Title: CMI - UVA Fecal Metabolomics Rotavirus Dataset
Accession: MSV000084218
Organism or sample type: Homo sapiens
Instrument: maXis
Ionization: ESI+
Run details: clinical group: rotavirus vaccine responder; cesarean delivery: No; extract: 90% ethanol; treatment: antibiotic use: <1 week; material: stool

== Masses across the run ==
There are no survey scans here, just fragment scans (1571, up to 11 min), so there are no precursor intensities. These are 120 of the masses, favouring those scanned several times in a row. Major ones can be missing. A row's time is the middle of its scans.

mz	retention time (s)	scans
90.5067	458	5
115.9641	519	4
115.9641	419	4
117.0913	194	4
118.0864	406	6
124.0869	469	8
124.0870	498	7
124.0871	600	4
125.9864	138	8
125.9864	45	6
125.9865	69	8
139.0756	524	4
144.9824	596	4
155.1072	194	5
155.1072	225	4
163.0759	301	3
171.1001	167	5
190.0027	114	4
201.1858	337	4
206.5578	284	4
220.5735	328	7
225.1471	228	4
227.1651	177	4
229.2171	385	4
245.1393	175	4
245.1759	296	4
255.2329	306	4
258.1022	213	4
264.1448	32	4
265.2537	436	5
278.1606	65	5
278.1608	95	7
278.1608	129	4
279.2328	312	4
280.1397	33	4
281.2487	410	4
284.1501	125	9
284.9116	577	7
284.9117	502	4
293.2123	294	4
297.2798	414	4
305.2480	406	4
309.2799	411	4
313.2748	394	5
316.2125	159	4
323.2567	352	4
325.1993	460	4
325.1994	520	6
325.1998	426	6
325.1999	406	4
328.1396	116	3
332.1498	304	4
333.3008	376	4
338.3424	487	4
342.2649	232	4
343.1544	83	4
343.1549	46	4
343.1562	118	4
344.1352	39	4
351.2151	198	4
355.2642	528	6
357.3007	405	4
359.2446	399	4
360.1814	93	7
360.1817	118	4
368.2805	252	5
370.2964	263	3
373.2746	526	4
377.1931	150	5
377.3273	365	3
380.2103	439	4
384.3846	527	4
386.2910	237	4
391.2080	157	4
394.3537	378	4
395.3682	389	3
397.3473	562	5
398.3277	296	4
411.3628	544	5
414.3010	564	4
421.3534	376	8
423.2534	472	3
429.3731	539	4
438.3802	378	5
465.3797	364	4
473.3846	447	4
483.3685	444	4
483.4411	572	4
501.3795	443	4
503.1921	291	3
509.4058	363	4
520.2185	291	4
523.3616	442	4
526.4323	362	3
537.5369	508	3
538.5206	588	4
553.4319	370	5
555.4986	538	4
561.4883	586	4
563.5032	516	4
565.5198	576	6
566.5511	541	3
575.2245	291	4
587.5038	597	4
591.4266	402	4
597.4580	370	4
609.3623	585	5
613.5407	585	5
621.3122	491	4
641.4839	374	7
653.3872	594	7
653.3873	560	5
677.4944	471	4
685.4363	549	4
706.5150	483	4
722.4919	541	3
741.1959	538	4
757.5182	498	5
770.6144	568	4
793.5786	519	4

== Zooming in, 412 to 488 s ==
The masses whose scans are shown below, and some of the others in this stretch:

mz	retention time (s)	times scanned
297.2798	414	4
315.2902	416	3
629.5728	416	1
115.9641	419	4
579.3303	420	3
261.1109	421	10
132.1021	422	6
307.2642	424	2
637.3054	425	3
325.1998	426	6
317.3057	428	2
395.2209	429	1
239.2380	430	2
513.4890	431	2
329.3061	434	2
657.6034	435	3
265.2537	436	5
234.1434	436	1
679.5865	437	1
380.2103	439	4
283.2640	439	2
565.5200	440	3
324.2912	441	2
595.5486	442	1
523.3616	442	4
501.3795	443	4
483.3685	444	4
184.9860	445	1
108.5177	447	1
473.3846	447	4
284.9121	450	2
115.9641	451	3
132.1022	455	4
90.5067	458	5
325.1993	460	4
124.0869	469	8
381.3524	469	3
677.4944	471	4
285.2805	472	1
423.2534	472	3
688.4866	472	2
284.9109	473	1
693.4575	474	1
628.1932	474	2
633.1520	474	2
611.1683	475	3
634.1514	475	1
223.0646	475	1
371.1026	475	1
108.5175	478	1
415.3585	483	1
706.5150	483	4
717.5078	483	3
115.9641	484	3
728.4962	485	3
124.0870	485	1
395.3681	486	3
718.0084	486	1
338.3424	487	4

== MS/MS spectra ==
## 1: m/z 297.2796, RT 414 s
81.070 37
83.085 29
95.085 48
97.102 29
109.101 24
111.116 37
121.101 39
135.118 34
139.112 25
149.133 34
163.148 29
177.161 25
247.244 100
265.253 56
The ion is C19H37O2+.
Annotated peaks:
265.253 = C18H33O+
163.148 = C12H19+
149.133 = C11H17+
139.112 = C9H15O+
121.101 = C9H13+
111.116 = C8H15+
109.101 = C8H13+
97.102 = C7H13+
95.085 = C7H11+
83.085 = C6H11+
81.070 = C6H9+

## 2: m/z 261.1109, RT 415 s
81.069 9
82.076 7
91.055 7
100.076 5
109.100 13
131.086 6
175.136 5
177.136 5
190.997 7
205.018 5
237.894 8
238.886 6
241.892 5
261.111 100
Ion formula probably C13H18NaO4+. A better scan would help confirm this.

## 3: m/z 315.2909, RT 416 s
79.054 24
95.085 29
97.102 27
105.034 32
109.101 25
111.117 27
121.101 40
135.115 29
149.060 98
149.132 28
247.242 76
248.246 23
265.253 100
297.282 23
Ion C19H39O3+, likely [M+H]+ of C19H38O3; structure open.
Annotated peaks:
265.253 = C18H33O+
247.242 = C18H31+
149.132 = C11H17+
121.101 = C9H13+
111.117 = C8H15+
109.101 = C8H13+
97.102 = C7H13+
95.085 = C7H11+
79.054 = C6H7+
Ranked candidates for C19H38O3 [M+H]+:
methyl 8-hydroxyoctadecanoate, CCCCCCCCCCC(O)CCCCCCC(=O)OC, p=6%
methyl (9R)-9-hydroxyoctadecanoate, CCCCCCCCCC(O)CCCCCCCC(=O)OC, p=4%
methyl 13-hydroxyoctadecanoate, CCCCCC(O)CCCCCCCCCCCC(=O)OC, p=3%
Octadecanoic acid, 7-hydroxy-, methyl ester, CCCCCCCCCCCC(O)CCCCCC(=O)OC, p=3%
something else, p=84%

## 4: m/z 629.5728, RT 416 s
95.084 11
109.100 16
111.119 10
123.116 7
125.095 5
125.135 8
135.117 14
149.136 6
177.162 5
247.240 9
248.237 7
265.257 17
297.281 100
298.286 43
Ion formula probably C38H77O6+.
Annotated peaks:
297.281 = C19H37O2+
135.117 = C10H15+
123.116 = C9H15+

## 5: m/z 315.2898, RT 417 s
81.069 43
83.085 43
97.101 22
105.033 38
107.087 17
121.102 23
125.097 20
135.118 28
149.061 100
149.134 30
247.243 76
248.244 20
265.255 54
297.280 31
Ion C19H39O3+, likely [M+H]+ of C19H38O3; structure open. Likely class: Fatty Acyls.
Annotated peaks:
297.280 = C19H37O2+
247.243 = C18H31+
149.134 = C11H17+
135.118 = C10H15+
125.097 = C8H13O+
121.102 = C9H13+
97.101 = C7H13+
83.085 = C6H11+
81.069 = C6H9+
Ranked candidates for C19H38O3 [M+H]+:
methyl 8-hydroxyoctadecanoate, CCCCCCCCCCC(O)CCCCCCC(=O)OC, p=6%
methyl (9R)-9-hydroxyoctadecanoate, CCCCCCCCCC(O)CCCCCCCC(=O)OC, p=4%
methyl 13-hydroxyoctadecanoate, CCCCCC(O)CCCCCCCCCCCC(=O)OC, p=3%
Octadecanoic acid, 7-hydroxy-, methyl ester, CCCCCCCCCCCC(O)CCCCCC(=O)OC, p=3%
something else, p=84%

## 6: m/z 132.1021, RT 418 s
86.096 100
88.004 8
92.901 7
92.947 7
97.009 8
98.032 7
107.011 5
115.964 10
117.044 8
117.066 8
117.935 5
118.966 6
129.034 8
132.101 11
Ion C6H14NO2+, likely [M+H]+ of C6H13NO2; structure open. A better scan would help confirm this.
Annotated peaks:
132.101 = C6H14NO2+ (precursor)
86.096 = C5H12N+
Ranked candidates for C6H13NO2 [M+H]+:
Leucine, CC(C)CC(N)C(=O)O, p=12%
Isoleucine, CCC(C)C(N)C(=O)O, p=6%
Norleucine, CCCCC(N)C(=O)O, p=4%
something else, p=78%

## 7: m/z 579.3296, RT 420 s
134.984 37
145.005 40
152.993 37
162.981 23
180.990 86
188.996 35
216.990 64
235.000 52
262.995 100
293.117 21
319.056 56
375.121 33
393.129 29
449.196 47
Ion formula probably C28H52O10P+.
Annotated peaks:
449.196 = C20H34O9P+
393.129 = C16H26O9P+
262.995 = C8H8O8P+
235.000 = C7H8O7P+
216.990 = C7H6O6P+
188.996 = C6H6O5P+
180.990 = C4H6O6P+
145.005 = C5H6O3P+
134.984 = C3H4O4P+

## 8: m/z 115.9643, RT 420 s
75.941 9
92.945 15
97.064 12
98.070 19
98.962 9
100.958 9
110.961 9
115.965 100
Reads as inorganic or metal-containing ion.

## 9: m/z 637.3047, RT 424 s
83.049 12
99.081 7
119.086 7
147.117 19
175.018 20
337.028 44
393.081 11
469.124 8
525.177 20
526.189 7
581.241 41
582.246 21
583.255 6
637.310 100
Mass differences fit C4H8 to 581.241. Low-mass fragments fit 147.117 C11H15+, 119.086 C9H11+, 99.081 C6H11O+, 83.049 C5H7O+. No formula scored well. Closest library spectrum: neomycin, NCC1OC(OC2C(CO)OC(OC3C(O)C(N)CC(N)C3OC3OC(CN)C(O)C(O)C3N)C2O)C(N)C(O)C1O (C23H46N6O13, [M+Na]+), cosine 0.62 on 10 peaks; too weak to name it.

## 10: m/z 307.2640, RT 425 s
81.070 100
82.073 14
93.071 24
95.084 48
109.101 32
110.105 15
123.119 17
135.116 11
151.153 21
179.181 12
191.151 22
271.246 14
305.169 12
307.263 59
The ion is C20H35O2+.

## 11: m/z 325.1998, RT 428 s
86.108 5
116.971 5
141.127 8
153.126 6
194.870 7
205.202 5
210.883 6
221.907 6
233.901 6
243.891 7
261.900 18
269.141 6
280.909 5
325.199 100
No formula scored well. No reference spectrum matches.

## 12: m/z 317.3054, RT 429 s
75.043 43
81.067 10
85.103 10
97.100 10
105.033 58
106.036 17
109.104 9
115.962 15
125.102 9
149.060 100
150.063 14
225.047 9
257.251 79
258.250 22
Ion formula probably C19H41O3+. A better scan would help confirm this.

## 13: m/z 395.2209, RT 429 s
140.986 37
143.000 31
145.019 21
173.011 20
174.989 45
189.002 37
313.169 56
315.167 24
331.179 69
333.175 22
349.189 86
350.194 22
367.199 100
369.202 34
Likely iron adduct ion: FeC17H38N3O2Na+.

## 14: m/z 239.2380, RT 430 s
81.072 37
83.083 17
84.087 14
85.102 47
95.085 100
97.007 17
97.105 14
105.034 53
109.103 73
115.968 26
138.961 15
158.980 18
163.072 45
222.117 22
Ion formula probably C16H31O+. Possibly formed in the source. Much of the strong signal is not assigned to this ion.

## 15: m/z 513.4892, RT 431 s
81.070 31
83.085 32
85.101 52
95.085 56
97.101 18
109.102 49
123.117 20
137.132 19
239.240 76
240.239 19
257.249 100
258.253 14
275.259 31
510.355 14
The ion is C32H65O4+.
Annotated peaks:
275.259 = C16H35O3+
257.249 = C16H33O2+
137.132 = C10H17+
123.117 = C9H15+
109.102 = C8H13+
97.101 = C7H13+
95.085 = C7H11+
85.101 = C6H13+
83.085 = C6H11+
81.070 = C6H9+

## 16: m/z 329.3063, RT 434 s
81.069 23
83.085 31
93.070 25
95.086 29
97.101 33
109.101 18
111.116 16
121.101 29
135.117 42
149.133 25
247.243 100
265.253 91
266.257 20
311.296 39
Ion C20H41O3+, likely [M+H]+ of C20H40O3; structure open.
Annotated peaks:
311.296 = C20H39O2+
265.253 = C18H33O+
247.243 = C18H31+
149.133 = C11H17+
135.117 = C10H15+
121.101 = C9H13+
111.116 = C8H15+
109.101 = C8H13+
97.101 = C7H13+
95.086 = C7H11+
93.070 = C7H9+
83.085 = C6H11+
81.069 = C6H9+
Ranked candidates for C20H40O3 [M+H]+:
ethyl 12-hydroxyoctadecanoate, CCCCCCC(O)CCCCCCCCCCC(=O)OCC, p=9%
ethyl 10-hydroxyoctadecanoate, CCCCCCCCC(O)CCCCCCCCC(=O)OCC, p=7%
ethyl 9-hydroxyoctadecanoate, CCCCCCCCCC(O)CCCCCCCC(=O)OCC, p=6%
something else, p=78%

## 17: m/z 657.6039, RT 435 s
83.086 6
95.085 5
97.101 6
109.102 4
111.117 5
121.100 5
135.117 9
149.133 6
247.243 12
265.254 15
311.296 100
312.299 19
The ion is C40H81O6+. Likely class: Fatty Acyls.
Annotated peaks:
311.296 = C20H39O2+
265.254 = C18H33O+
247.243 = C18H31+
149.133 = C11H17+
135.117 = C10H15+
121.100 = C9H13+
111.117 = C8H15+
109.102 = C8H13+
97.101 = C7H13+
95.085 = C7H11+
83.086 = C6H11+

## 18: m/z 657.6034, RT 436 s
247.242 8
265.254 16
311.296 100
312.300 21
The ion is C40H81O6+. Likely class: Fatty Acyls.
Annotated peaks:
311.296 = C20H39O2+
265.254 = C18H33O+
247.242 = C18H31+

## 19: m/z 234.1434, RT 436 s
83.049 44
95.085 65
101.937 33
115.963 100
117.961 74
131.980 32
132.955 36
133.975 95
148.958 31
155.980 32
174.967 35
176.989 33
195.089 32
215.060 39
No formula scored well. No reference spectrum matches.

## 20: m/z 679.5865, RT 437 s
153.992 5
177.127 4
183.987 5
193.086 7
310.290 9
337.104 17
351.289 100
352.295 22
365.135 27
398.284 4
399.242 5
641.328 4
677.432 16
Elutes with scan 16, and together they fit one molecule, C20H40O3, as [M+H]+ there and [2M+Na]+ here. So this ion is probably C40H80NaO6+.
Annotated peaks:
177.127 = C12H17O+

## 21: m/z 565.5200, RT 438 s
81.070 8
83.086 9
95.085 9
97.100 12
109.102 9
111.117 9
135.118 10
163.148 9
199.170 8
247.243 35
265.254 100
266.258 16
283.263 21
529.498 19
The ion is C36H69O4+.
Annotated peaks:
529.498 = C36H65O2+
283.263 = C18H35O2+
265.254 = C18H33O+
247.243 = C18H31+
199.170 = C12H23O2+
163.148 = C12H19+
111.117 = C8H15+
109.102 = C8H13+
95.085 = C7H11+
83.086 = C6H11+
81.070 = C6H9+

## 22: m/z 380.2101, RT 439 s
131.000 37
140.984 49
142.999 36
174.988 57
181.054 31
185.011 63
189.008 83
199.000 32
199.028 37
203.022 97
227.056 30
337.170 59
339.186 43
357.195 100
Reads as metal adduct ion.

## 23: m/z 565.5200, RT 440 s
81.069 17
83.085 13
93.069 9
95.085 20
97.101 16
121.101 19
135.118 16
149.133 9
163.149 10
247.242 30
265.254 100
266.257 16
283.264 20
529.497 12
The ion is C36H69O4+.
Annotated peaks:
529.497 = C36H65O2+
283.264 = C18H35O2+
265.254 = C18H33O+
247.242 = C18H31+
163.149 = C12H19+
149.133 = C11H17+
121.101 = C9H13+
97.101 = C7H13+
95.085 = C7H11+
93.069 = C7H9+
83.085 = C6H11+
81.069 = C6H9+

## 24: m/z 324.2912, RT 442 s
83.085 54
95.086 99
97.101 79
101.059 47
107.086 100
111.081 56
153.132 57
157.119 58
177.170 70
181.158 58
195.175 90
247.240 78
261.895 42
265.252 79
The ion is C20H38NO2+.
Annotated peaks:
265.252 = C18H33O+
195.175 = C13H23O+
181.158 = C12H21O+
111.081 = C7H11O+
107.086 = C8H11+
101.059 = C5H9O2+
97.101 = C7H13+
95.086 = C7H11+
83.085 = C6H11+

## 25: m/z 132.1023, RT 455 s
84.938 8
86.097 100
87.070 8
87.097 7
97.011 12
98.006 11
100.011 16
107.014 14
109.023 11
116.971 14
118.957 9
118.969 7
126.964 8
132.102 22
Ion C6H14NO2+, likely [M+H]+ of C6H13NO2; structure open. Likely class: Carboxylic acids and derivatives.
Annotated peaks:
132.102 = C6H14NO2+ (precursor)
86.097 = C5H12N+
Ranked candidates for C6H13NO2 [M+H]+:
Leucine, CC(C)CC(N)C(=O)O, p=18%
Isoleucine, CCC(C)C(N)C(=O)O, p=5%
something else, p=77%

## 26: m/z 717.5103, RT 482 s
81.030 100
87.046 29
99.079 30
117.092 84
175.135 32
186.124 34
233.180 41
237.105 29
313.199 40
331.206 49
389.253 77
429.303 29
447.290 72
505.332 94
Low-mass fragments fit 117.092 C6H13O2+. No formula scored well. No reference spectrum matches.

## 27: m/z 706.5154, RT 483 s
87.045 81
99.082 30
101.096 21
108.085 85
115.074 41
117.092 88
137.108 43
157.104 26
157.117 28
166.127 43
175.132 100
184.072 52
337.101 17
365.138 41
Low-mass fragments fit 137.108 C8H13N2+, 117.092 C6H13O2+, 101.096 C6H13O+, 87.045 C4H7O2+. No formula scored well. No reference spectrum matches.

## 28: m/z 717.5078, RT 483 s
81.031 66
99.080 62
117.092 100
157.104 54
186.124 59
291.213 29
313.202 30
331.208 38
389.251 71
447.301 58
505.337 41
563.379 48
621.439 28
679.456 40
No formula scored well. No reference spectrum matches.

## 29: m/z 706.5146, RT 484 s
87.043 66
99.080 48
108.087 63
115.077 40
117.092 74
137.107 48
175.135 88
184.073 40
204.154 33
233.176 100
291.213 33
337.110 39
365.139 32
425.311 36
Low-mass fragments fit 137.107 C8H13N2+, 117.092 C6H13O2+. No formula scored well. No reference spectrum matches.

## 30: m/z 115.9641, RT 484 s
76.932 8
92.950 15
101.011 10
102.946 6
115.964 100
Reads as inorganic or metal-containing ion.

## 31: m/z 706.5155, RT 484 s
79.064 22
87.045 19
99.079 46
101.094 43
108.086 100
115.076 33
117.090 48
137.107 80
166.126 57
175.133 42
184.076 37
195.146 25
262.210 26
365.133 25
Low-mass fragments fit 137.107 C8H13N2+, 87.045 C4H7O2+. No formula scored well. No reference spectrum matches.

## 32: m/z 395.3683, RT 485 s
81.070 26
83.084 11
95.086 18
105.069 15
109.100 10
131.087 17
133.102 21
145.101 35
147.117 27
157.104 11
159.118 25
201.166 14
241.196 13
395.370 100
Ion formula probably C29H47+.
Annotated peaks:
395.370 = C29H47+ (precursor)
241.196 = C18H25+
159.118 = C12H15+
147.117 = C11H15+
145.101 = C11H13+
133.102 = C10H13+
131.087 = C10H11+
109.100 = C8H13+
105.069 = C8H9+
95.086 = C7H11+
81.070 = C6H9+
Ranked candidates:
Ikshusterol, CCC(CCC(C)C1CCC2C3C(O)C=C4CC(O)CCC4(C)C3CCC12C)C(C)C as [M+H-2H2O]+, p=19%
Stigmast-4-ene-3,6-diol, CCC(CCC(C)C1CCC2C3CC(O)C4=CC(O)CCC4(C)C3CCC12C)C(C)C as [M+H-2H2O]+, p=4%
CCC(CCC(C)C1CCC2C3C=CC4=CC=CCC4(C)C3CCC12C)C(C)C as [M+H]+, p=4%
something else, p=73%

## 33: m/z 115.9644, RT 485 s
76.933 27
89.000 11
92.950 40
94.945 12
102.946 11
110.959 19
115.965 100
Reads as inorganic or metal-containing ion.

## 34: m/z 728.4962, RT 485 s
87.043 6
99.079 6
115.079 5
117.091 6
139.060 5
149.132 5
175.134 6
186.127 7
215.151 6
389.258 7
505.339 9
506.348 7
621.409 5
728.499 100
Ion formula probably C39H70NO11+.
Annotated peaks:
728.499 = C39H70NO11+ (precursor)
506.348 = C29H48NO6+
505.339 = C26H49O9+
389.258 = C23H35NO4+•
186.127 = C13H16N+
149.132 = C11H17+
139.060 = C4H11O5+
117.091 = C6H13O2+

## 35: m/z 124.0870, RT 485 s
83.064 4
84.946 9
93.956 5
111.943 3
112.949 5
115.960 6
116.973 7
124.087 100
The ion is C6H10N3+. A better scan would help confirm this.

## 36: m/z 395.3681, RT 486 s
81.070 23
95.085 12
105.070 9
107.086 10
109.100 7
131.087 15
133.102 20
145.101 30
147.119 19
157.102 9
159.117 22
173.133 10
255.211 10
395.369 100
Ion formula probably C29H47+. Likely class: Steroids and steroid derivatives.
Annotated peaks:
395.369 = C29H47+ (precursor)
255.211 = C19H27+
173.133 = C13H17+
159.117 = C12H15+
157.102 = C12H13+
145.101 = C11H13+
133.102 = C10H13+
107.086 = C8H11+
105.070 = C8H9+
95.085 = C7H11+
81.070 = C6H9+
Ranked candidates:
Ikshusterol, CCC(CCC(C)C1CCC2C3C(O)C=C4CC(O)CCC4(C)C3CCC12C)C(C)C as [M+H-2H2O]+, p=19%
Stigmast-4-ene-3,6-diol, CCC(CCC(C)C1CCC2C3CC(O)C4=CC(O)CCC4(C)C3CCC12C)C(C)C as [M+H-2H2O]+, p=4%
CCC(CCC(C)C1CCC2C3C=CC4=CC=CCC4(C)C3CCC12C)C(C)C as [M+H]+, p=4%
something else, p=73%

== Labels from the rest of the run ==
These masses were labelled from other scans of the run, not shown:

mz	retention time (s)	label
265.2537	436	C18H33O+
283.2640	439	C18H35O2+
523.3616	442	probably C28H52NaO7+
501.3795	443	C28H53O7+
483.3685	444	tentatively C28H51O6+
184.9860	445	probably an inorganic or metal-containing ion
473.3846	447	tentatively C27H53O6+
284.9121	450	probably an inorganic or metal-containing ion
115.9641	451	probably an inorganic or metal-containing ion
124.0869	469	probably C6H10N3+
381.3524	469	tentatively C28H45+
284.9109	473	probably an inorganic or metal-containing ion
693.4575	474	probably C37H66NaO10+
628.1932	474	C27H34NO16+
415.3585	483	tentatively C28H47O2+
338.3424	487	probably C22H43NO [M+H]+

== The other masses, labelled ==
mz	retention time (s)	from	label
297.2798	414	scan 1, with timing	probably [M+H-H2O]+ of the molecule that gives 315.2902 (C19H38O3)
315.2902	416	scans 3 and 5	probably C19H38O3 [M+H]+
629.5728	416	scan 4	tentatively C38H77O6+
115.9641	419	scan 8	probably an inorganic or metal-containing ion
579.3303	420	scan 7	tentatively C28H52O10P+
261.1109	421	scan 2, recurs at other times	tentatively C13H18NaO4+ (perhaps background, or a peak's tail)
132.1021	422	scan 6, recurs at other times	probably C6H13NO2 [M+H]+ (perhaps background, or a peak's tail)
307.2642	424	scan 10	probably C20H35O2+
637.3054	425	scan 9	not assigned
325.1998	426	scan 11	not assigned
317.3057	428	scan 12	tentatively C19H41O3+
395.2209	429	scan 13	probably an iron adduct ion
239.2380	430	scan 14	tentatively C16H31O+ (the spectrum may be mixed)
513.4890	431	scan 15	C32H65O4+
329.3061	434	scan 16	probably C20H40O3 [M+H]+
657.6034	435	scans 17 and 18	C40H81O6+
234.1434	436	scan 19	not assigned
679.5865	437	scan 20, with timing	probably [2M+Na]+ of the molecule that gives 329.3061 (C20H40O3)
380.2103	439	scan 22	probably a metal adduct ion
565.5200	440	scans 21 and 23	C36H69O4+
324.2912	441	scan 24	C20H38NO2+
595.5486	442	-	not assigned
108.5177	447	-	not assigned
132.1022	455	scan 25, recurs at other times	probably C6H13NO2 [M+H]+ (perhaps background, or a peak's tail)
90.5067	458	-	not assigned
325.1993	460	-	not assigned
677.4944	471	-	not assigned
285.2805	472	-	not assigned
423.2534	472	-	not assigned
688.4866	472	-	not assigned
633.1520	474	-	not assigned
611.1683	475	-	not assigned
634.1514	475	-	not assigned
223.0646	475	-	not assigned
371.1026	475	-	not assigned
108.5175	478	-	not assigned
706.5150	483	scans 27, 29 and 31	not assigned
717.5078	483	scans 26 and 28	not assigned
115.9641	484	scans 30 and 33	probably an inorganic or metal-containing ion
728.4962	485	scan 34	tentatively C39H70NO11+
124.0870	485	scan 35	probably C6H10N3+
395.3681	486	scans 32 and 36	tentatively C29H47+
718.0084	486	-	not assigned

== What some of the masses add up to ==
- At 416 s, 2 masses probably come from one molecule, C19H38O3: 315.2902 [M+H]+ and 297.2798 [M+H-H2O]+.
- At 434 s, 2 masses probably come from one molecule, C20H40O3: 329.3061 [M+H]+ and 679.5865 [2M+Na]+.